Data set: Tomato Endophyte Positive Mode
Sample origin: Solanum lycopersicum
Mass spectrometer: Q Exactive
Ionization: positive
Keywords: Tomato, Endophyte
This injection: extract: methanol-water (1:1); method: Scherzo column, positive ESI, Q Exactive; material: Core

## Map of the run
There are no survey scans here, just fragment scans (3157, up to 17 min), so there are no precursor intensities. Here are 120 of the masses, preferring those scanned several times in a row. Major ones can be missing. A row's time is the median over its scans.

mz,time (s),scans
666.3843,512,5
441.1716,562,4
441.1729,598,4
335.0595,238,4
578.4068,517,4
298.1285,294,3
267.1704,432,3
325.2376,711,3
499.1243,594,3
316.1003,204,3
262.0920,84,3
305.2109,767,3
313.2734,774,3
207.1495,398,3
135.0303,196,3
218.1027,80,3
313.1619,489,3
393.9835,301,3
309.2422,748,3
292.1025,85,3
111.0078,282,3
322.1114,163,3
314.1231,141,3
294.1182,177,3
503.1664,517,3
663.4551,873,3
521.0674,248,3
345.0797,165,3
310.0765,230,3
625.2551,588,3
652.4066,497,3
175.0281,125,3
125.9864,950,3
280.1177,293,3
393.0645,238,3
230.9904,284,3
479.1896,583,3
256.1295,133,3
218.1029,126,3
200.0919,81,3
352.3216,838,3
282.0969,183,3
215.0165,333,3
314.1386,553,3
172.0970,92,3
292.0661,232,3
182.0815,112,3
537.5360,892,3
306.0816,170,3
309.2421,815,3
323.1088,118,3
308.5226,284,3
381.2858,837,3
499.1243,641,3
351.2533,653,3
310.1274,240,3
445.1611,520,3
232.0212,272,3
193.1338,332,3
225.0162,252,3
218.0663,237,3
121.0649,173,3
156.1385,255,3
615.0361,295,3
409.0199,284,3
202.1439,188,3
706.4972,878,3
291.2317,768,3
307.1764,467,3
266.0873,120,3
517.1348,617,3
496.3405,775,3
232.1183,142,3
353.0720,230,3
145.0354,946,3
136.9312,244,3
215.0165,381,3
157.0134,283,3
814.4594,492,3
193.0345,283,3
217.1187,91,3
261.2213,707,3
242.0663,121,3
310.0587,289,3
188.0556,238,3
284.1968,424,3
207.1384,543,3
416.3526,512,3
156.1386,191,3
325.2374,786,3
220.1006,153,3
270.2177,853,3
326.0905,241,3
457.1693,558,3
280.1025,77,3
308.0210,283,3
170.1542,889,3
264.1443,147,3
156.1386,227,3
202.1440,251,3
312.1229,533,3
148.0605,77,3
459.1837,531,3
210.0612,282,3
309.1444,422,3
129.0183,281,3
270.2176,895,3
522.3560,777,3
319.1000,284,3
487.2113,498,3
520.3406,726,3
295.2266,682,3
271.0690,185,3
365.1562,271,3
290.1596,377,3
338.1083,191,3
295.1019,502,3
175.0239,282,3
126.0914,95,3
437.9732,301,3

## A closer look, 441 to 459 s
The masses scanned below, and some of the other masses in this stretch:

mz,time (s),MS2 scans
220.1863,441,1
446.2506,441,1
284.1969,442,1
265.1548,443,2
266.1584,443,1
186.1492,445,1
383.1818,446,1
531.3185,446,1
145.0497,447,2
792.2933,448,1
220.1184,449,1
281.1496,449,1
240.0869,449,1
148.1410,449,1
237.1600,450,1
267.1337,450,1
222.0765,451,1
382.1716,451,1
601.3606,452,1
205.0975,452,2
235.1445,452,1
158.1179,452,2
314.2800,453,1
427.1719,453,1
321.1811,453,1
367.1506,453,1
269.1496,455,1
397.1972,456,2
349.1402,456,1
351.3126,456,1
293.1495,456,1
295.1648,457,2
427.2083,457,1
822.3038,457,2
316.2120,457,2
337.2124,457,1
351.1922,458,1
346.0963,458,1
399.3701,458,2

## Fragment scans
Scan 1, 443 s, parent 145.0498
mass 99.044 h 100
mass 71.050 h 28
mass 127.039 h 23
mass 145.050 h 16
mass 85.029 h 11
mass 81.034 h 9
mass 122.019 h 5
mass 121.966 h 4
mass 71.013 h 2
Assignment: Composition C6H9O4+; not identified further. May be an in-source fragment. (p = 1.00).
Annotated peaks: 71.050: C4H7O+ (C2H2O3 lost) | 81.034: C5H5O+ (CH2O2 + H2O lost) | 85.029: C4H5O2+ (C2H4O2 lost) | 99.044: C5H7O2+ (CH2O2 lost) | 127.039: C6H7O3+ (H2O lost) | 145.050: C6H9O4+ precursor

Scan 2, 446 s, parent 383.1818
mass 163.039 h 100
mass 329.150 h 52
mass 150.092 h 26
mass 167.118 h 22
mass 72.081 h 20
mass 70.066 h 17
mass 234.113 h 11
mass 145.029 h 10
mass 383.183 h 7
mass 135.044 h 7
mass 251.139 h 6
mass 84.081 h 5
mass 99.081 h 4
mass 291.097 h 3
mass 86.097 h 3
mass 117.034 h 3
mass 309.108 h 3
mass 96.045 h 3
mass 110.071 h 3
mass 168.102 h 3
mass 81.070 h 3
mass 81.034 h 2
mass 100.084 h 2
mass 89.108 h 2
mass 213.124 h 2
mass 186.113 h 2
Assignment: Formula candidates: C18H27N2O7+, score 0.63. Under C18H27N2O7+: assigned ions: 329.150 C18H21N2O4+, 251.139 C13H19N2O3+, 234.113 C13H16NO3+, 167.118 C9H15N2O+, 163.039 C9H7O3+, 150.092 C9H12NO+, 145.029 C9H5O2+, 135.044 C8H7O2+, 99.081 C6H11O+, 84.081 C5H10N+, 72.081 C4H10N+, 70.066 C4H8N+. Mass differences fit 3 H2O to 329.150.

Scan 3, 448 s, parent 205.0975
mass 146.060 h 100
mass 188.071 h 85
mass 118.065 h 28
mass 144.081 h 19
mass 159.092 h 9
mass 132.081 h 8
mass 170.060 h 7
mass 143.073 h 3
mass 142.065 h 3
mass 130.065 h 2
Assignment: Level 2: Tryptophan | C11H12N2O2 | [M+H]+ | NC(Cc1c[nH]c2ccccc12)C(=O)O Could also be O=C(O)CNCc1c[nH]c2ccccc12. Belongs to Indoles and derivatives.
Annotated peaks: 118.065: C8H8N+ (C3H5NO2 lost) | 130.065: C9H8N+ (C2H5NO2 lost) | 132.081: C9H10N+ (C2H3NO2 lost) | 142.065: C10H8N+ (CH5NO2 lost) | 144.081: C10H10N+ (CH3NO2 lost) | 146.060: C9H8NO+ (C2H5NO lost) | 159.092: C10H11N2+ (CH2O2 lost) | 170.060: C11H8NO+ (H2O + NH3 lost) | 188.071: C11H10NO2+ (NH3 lost)

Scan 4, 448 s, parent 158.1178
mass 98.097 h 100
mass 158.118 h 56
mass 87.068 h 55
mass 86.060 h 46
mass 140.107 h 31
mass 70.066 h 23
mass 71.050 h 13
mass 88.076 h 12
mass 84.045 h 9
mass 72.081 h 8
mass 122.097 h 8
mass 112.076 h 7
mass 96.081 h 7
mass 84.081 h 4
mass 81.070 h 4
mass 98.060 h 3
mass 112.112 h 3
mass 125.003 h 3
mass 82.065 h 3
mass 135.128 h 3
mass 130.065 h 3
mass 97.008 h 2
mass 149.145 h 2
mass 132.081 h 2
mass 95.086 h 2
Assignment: Ion C8H16NO2+, likely [M+H]+ of C8H15NO2; structure open. (p = 0.76).
Annotated peaks: 70.066: C4H8N+ (C4H8O2 lost) | 71.050: C4H7O+ (C4H9NO lost) | 72.081: C4H10N+ (C4H6O2 lost) | 81.070: C6H9+ (C2H7NO2 lost) | 84.045: C4H6NO+ (C4H10O lost) | 84.081: C5H10N+ (C3H6O2 lost) | 86.060: C4H8NO+ (C4H8O lost) | 88.076: C4H10NO+ (C4H6O lost) | 96.081: C6H10N+ (C2H6O2 lost) | 98.097: C6H12N+ (C2H4O2 lost) | 112.076: C6H10NO+ (C2H6O lost) | 122.097: C8H12N+ (2 H2O lost) | 140.107: C8H14NO+ (H2O lost) | 158.118: C8H16NO2+ precursor

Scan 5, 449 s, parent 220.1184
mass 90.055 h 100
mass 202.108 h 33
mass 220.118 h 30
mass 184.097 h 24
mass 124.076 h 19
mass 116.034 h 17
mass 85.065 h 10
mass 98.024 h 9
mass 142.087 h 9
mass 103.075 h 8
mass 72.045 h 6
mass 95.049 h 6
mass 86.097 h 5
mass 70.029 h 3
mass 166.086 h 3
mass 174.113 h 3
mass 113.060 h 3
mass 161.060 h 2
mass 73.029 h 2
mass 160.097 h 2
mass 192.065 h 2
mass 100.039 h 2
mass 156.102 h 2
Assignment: pantothenic acid, C9H17NO5, [M+H]+, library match (level 2). SMILES OC(=O)CCNC(=O)C(O)C(C)(C)CO.
Annotated peaks: 70.029: C3H4NO+ | 72.045: C3H6NO+ | 73.029: C3H5O2+ | 85.065: C5H9O+ | 86.097: C5H12N+ | 90.055: C3H8NO2+ | 95.049: C6H7O+ | 98.024: C4H4NO2+ | 100.039: C4H6NO2+ | 103.075: C5H11O2+ (piece *C(O)C(C)(C)CO) | 113.060: C6H9O2+ | 116.034: C4H6NO3+ (piece *C(=O)NCCC(=O)O) | 124.076: C7H10NO+ | 142.087: C7H12NO2+ (C2H6O3 lost) | 156.102: C8H14NO2+ (CH2O2 + H2O lost) | 160.097: C7H14NO3+ (piece *CNC(=O)C(O)C(C)(C)CO) | 166.086: C9H12NO2+ (3 H2O lost) | 174.113: C8H16NO3+ (CH2O2 lost) | 184.097: C9H14NO3+ (2 H2O lost) | 202.108: C9H16NO4+ (H2O lost) | 220.118: C9H18NO5+ precursor

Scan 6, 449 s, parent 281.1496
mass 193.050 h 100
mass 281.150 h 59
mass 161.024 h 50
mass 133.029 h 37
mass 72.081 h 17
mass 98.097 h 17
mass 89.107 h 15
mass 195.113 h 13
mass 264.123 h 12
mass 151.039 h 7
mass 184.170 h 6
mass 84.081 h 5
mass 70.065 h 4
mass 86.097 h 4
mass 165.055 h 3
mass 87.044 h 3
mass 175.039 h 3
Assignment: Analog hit: Feruloylputrescine | COc1cc(C=CC(=O)NCCCCN)ccc1O | [M+H]+ | delta +15.9949 | +O. (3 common, 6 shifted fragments) Ion C14H21N2O4+, neutral C14H20N2O4. The link is tentative.
Annotated peaks: 72.081: C4H10N+ | 89.107: C4H13N2+ | 133.029: C8H5O2+ | 151.039: C8H7O3+ | 165.055: C9H9O3+ | 193.050: C10H9O4+ (C4H12N2 lost) | 264.123: C14H18NO4+ (NH3 lost) | 281.150: C14H21N2O4+ precursor

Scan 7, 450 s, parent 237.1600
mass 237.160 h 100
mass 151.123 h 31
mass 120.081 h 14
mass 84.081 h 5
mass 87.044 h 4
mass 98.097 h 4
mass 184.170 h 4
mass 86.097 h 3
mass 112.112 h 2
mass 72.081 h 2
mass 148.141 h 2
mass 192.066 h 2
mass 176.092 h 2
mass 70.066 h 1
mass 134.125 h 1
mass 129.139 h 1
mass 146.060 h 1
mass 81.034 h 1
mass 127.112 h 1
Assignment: Composition C13H21N2O2+; not identified further. (p = 0.96).
Annotated peaks: 72.081: C4H10N+ | 84.081: C5H10N+ | 86.097: C5H12N+ | 87.044: C4H7O2+ | 98.097: C6H12N+ | 112.112: C7H14N+ | 120.081: C8H10N+ | 151.123: C9H15N2+ (C4H6O2 lost) | 237.160: C13H21N2O2+ precursor

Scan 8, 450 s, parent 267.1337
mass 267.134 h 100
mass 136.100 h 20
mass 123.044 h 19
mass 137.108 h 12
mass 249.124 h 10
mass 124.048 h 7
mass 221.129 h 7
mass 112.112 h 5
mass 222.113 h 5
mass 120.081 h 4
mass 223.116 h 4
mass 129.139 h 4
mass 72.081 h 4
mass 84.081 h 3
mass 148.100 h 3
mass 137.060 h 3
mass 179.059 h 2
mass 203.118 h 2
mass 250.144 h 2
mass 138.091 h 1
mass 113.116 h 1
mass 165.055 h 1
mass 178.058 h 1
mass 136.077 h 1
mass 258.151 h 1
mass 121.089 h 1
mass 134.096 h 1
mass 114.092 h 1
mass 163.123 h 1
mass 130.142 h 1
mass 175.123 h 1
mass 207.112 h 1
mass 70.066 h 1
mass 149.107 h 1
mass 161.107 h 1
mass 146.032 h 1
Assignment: Best ion formula, uncertain: C13H19N2O4+. (p = 0.55).
Annotated peaks: 70.066: C4H8N+ | 72.081: C4H10N+ | 84.081: C5H10N+ | 112.112: C7H14N+ | 114.092: C6H12NO+ | 120.081: C8H10N+ | 123.044: C7H7O2+ | 134.096: C9H12N+ | 136.100: C8H12N2+• | 137.060: C8H9O2+ | 137.108: C8H13N2+ | 138.091: C8H12NO+ | 148.100: C9H12N2+• | 163.123: C10H15N2+ | 165.055: C9H9O3+ | 175.123: C11H15N2+ (C2H4O4 lost) | 203.118: C12H15N2O+ (CH2O2 + H2O lost) | 221.129: C12H17N2O2+ (CH2O2 lost) | 222.113: C12H16NO3+ (CH3NO lost) | 249.124: C13H17N2O3+ (H2O lost) | 267.134: C13H19N2O4+ precursor
Candidates for C13H18N2O4 [M+H]+, with the chance of each: O=C(O)CCC(NCCCc1cccnc1)C(=O)O (in silico): 10% | COc1cc(OC)nc(C2CCCCC2C(=O)O)n1: 3% | something else: 87%

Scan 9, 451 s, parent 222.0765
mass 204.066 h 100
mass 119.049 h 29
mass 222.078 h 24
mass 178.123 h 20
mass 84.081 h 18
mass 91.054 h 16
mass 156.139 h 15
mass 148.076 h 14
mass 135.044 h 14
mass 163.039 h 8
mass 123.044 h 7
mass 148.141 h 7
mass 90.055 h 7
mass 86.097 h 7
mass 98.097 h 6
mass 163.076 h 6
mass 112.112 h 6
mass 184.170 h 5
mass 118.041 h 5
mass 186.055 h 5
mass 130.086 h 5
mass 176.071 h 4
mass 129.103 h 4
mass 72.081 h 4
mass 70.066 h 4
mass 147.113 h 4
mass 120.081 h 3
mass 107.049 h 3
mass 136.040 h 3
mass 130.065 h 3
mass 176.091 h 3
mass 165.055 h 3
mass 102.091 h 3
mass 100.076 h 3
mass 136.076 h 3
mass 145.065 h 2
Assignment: Composition C11H12NO4+; not identified further. (p = 1.00).
Annotated peaks: 70.066: C4H8N+ | 90.055: C3H8NO2+ | 91.054: C7H7+ | 119.049: C8H7O+ | 123.044: C7H7O2+ (C4H5NO2 lost) | 135.044: C8H7O2+ (C3H5NO2 lost) | 148.076: C9H10NO+ (C2H2O3 lost) | 163.039: C9H7O3+ (C2H5NO lost) | 163.076: C10H11O2+ (CHNO2 lost) | 176.071: C10H10NO2+ (CH2O2 lost) | 186.055: C11H8NO2+ (2 H2O lost) | 204.066: C11H10NO3+ (H2O lost) | 222.078: C11H12NO4+ precursor

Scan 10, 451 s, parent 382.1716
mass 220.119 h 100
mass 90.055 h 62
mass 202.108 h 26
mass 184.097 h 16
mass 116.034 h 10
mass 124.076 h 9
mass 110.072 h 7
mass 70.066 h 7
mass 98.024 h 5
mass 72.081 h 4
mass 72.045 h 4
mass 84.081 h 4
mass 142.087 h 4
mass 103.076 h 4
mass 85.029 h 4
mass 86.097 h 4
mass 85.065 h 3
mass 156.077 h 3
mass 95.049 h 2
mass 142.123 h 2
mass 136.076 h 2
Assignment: [M+H]+ of C15H27NO10; a weak lead is CC(C)(COC1OC(CO)C(O)C(O)C1O)C(O)C(=O)NCCC(=O)O or something close to it. (p = 0.67). Likely class: Fatty Acyls.
Annotated peaks: 70.066: C4H8N+ | 72.045: C3H6NO+ | 72.081: C4H10N+ | 84.081: C5H10N+ | 85.029: C4H5O2+ | 90.055: C3H8NO2+ | 98.024: C4H4NO2+ | 103.076: C5H11O2+ | 116.034: C4H6NO3+ | 124.076: C7H10NO+ | 142.087: C7H12NO2+ | 184.097: C9H14NO3+ | 202.108: C9H16NO4+ | 220.119: C9H18NO5+
Candidates for C15H27NO10 [M+H]+, with the chance of each: CC(C)(COC1OC(CO)C(O)C(O)C1O)C(O)C(=O)NCCC(=O)O: 23% | something else: 77%

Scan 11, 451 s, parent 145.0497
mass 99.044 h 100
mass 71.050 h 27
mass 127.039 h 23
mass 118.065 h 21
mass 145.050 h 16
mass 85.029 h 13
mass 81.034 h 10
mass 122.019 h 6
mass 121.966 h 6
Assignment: Composition C6H9O4+; not identified further. (p = 1.00).
Annotated peaks: 71.050: C4H7O+ (C2H2O3 lost) | 81.034: C5H5O+ (CH2O2 + H2O lost) | 85.029: C4H5O2+ (C2H4O2 lost) | 99.044: C5H7O2+ (CH2O2 lost) | 127.039: C6H7O3+ (H2O lost) | 145.050: C6H9O4+ precursor

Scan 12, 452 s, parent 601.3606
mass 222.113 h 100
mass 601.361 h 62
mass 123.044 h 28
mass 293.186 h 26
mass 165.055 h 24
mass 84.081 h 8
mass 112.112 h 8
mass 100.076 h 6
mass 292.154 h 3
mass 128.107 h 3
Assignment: Composition C32H49N4O7+; not identified further. (p = 0.97). Likely class: Phenols.
Annotated peaks: 84.081: C5H10N+ | 100.076: C5H10NO+ | 112.112: C7H14N+ | 123.044: C7H7O2+ | 165.055: C9H9O3+ | 222.113: C12H16NO3+ | 293.186: C16H25N2O3+ | 601.361: C32H49N4O7+ precursor

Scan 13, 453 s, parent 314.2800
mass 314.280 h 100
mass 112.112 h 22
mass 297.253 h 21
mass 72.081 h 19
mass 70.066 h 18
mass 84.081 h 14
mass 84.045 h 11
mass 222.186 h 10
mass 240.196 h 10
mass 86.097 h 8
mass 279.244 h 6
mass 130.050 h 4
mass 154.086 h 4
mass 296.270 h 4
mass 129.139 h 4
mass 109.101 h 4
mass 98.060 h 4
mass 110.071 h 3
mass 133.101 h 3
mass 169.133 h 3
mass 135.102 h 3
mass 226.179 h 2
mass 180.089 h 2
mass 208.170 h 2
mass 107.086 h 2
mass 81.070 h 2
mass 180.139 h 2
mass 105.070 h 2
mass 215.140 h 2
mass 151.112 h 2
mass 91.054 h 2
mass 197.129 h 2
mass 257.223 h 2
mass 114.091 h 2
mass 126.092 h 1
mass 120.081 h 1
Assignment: Ion C17H36N3O2+, likely [M+H]+ of C17H35N3O2; structure open. (p = 0.77).
Annotated peaks: 70.066: C4H8N+ | 72.081: C4H10N+ | 81.070: C6H9+ | 84.045: C4H6NO+ | 84.081: C5H10N+ | 86.097: C5H12N+ | 91.054: C7H7+ | 98.060: C5H8NO+ | 105.070: C8H9+ | 107.086: C8H11+ | 109.101: C8H13+ | 110.071: C5H8N3+ | 112.112: C7H14N+ | 114.091: C6H12NO+ | 120.081: C8H10N+ | 126.092: C7H12NO+ | 129.139: C7H17N2+ | 133.101: C10H13+ | 151.112: C10H15O+ | 154.086: C8H12NO2+ | 169.133: C9H17N2O+ | 222.186: C14H24NO+ | 240.196: C14H26NO2+ (C3H10N2 lost) | 257.223: C14H29N2O2+ (C3H7N lost) | 279.244: C17H31N2O+ (H2O + NH3 lost) | 296.270: C17H34N3O+ (H2O lost) | 297.253: C17H33N2O2+ (NH3 lost) | 314.280: C17H36N3O2+ precursor

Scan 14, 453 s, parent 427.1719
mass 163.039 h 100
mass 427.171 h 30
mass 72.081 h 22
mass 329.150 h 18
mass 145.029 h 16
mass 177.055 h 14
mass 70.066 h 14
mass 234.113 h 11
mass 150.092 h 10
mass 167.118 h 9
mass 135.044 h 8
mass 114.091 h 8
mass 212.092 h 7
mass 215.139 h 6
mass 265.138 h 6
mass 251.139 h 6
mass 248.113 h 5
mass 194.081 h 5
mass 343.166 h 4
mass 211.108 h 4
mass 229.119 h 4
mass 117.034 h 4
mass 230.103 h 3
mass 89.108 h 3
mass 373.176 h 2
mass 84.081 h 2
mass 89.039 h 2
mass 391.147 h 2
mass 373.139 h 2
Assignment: Ion C19H27N2O9+, likely [M+H]+ of C19H26N2O9; structure open. (p = 0.98).
Annotated peaks: 70.066: C4H8N+ | 72.081: C4H10N+ | 114.091: C6H12NO+ | 135.044: C8H7O2+ | 145.029: C9H5O2+ | 150.092: C9H12NO+ | 163.039: C9H7O3+ | 167.118: C9H15N2O+ | 177.055: C10H9O3+ | 194.081: C10H12NO3+ | 212.092: C10H14NO4+ | 215.139: C10H19N2O3+ | 234.113: C13H16NO3+ | 248.113: C10H18NO6+ | 251.139: C13H19N2O3+ | 329.150: C18H21N2O4+ | 427.171: C19H27N2O9+ precursor
Candidates for C19H26N2O9 [M+H]+, with the chance of each: O=CC(O)C(O)C(O)C(O)C(=O)NCCCCNC(=O)C=Cc1ccc(O)c(O)c1 (in silico): 12% | something else: 88%

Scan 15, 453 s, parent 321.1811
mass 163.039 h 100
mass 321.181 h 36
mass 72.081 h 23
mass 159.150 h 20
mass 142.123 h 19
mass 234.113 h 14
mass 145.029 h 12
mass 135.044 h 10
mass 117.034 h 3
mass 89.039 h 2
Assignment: Ion C17H25N2O4+, likely [M+H]+ of C17H24N2O4; structure open. (p = 1.00). Likely class: Cinnamic acids and derivatives.
Annotated peaks: 72.081: C4H10N+ | 135.044: C8H7O2+ | 142.123: C8H16NO+ | 145.029: C9H5O2+ | 159.150: C8H19N2O+ | 163.039: C9H7O3+ | 234.113: C13H16NO3+ (C4H9NO lost) | 321.181: C17H25N2O4+ precursor
Candidates for C17H24N2O4 [M+H]+, with the chance of each: CC(C)C(=O)NCCCCNC(=O)C=Cc1ccc(O)c(O)c1 (in silico): 12% | CCCC(=O)NCCCCNC(=O)C=Cc1ccc(O)c(O)c1 (in silico): 4% | O=C(C=Cc1ccc(O)c(O)c1)NCCCCN1CCOCC1 (in silico): 3% | something else: 81%

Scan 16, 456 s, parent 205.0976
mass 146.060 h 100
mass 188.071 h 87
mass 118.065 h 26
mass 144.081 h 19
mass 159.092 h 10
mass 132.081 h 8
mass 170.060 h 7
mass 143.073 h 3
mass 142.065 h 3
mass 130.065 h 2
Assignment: [M+H]+ of Tryptophan (C11H12N2O2); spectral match. NC(Cc1c[nH]c2ccccc12)C(=O)O Could also be O=C(O)CNCc1c[nH]c2ccccc12.
Annotated peaks: 118.065: C8H8N+ (C3H5NO2 lost) | 130.065: C9H8N+ (C2H5NO2 lost) | 132.081: C9H10N+ (C2H3NO2 lost) | 142.065: C10H8N+ (CH5NO2 lost) | 144.081: C10H10N+ (CH3NO2 lost) | 146.060: C9H8NO+ (C2H5NO lost) | 159.092: C10H11N2+ (CH2O2 lost) | 170.060: C11H8NO+ (H2O + NH3 lost) | 188.071: C11H10NO2+ (NH3 lost)

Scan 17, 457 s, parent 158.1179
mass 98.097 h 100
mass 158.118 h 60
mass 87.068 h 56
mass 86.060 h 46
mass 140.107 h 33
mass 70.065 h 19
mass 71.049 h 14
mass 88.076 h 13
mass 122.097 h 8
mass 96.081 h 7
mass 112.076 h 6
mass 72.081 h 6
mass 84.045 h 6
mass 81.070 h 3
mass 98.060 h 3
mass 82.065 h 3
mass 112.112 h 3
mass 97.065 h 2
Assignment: Ion C8H16NO2+, likely [M+H]+ of C8H15NO2; structure open. (p = 0.76).
Annotated peaks: 70.065: C4H8N+ (C4H8O2 lost) | 71.049: C4H7O+ (C4H9NO lost) | 72.081: C4H10N+ (C4H6O2 lost) | 84.045: C4H6NO+ (C4H10O lost) | 86.060: C4H8NO+ (C4H8O lost) | 88.076: C4H10NO+ (C4H6O lost) | 96.081: C6H10N+ (C2H6O2 lost) | 98.097: C6H12N+ (C2H4O2 lost) | 112.076: C6H10NO+ (C2H6O lost) | 122.097: C8H12N+ (2 H2O lost) | 140.107: C8H14NO+ (H2O lost) | 158.118: C8H16NO2+ precursor

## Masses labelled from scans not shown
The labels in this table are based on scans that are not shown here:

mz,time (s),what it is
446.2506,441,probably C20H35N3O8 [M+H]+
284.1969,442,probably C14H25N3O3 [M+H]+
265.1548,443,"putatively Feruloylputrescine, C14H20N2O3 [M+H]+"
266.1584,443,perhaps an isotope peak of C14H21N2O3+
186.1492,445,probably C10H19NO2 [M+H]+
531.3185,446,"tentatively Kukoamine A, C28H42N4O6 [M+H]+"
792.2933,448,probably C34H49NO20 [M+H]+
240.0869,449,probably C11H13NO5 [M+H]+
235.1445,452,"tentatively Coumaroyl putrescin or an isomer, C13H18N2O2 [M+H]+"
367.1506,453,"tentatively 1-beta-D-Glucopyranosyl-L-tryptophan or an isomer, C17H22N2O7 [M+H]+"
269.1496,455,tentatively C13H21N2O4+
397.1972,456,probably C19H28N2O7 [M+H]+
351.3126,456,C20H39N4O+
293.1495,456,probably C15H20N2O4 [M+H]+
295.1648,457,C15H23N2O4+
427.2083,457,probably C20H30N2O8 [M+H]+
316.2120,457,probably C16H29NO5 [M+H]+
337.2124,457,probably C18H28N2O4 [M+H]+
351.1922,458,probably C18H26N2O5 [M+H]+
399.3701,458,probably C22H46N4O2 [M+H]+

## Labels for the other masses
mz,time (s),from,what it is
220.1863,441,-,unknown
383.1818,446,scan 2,unknown
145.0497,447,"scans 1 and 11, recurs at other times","C6H9O4+ (perhaps background, or a peak's tail)"
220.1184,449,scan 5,"putatively pantothenic acid, C9H17NO5 [M+H]+"
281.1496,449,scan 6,probably C14H20N2O4 [M+H]+
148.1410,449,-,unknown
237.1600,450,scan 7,C13H21N2O2+
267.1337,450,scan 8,tentatively C13H19N2O4+
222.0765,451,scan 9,C11H12NO4+
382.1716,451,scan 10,"tentatively CC(C)(COC1OC(CO)C(O)C(O)C1O)C(O)C(=O)NCCC(=O)O or an isomer, C15H27NO10 [M+H]+"
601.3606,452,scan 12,C32H49N4O7+
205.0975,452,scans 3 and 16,"putatively Tryptophan or an isomer, C11H12N2O2 [M+H]+"
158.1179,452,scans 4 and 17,probably C8H15NO2 [M+H]+
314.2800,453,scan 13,probably C17H35N3O2 [M+H]+
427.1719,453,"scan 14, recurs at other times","probably C19H26N2O9 [M+H]+ (perhaps background, or a peak's tail)"
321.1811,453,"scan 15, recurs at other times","probably C17H24N2O4 [M+H]+ (perhaps background, or a peak's tail)"
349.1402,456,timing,probably [M+H-H2O]+ of the molecule that gives 367.1506 (tentatively 1-beta-D-Glucopyranosyl-L-tryptophan or an isomer)
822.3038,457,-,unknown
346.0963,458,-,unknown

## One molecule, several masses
- At 453 s, 2 masses probably come from one molecule, tentatively 1-beta-D-Glucopyranosyl-L-tryptophan or an isomer (C17H22N2O7): 367.1506 [M+H]+ and 349.1402 [M+H-H2O]+.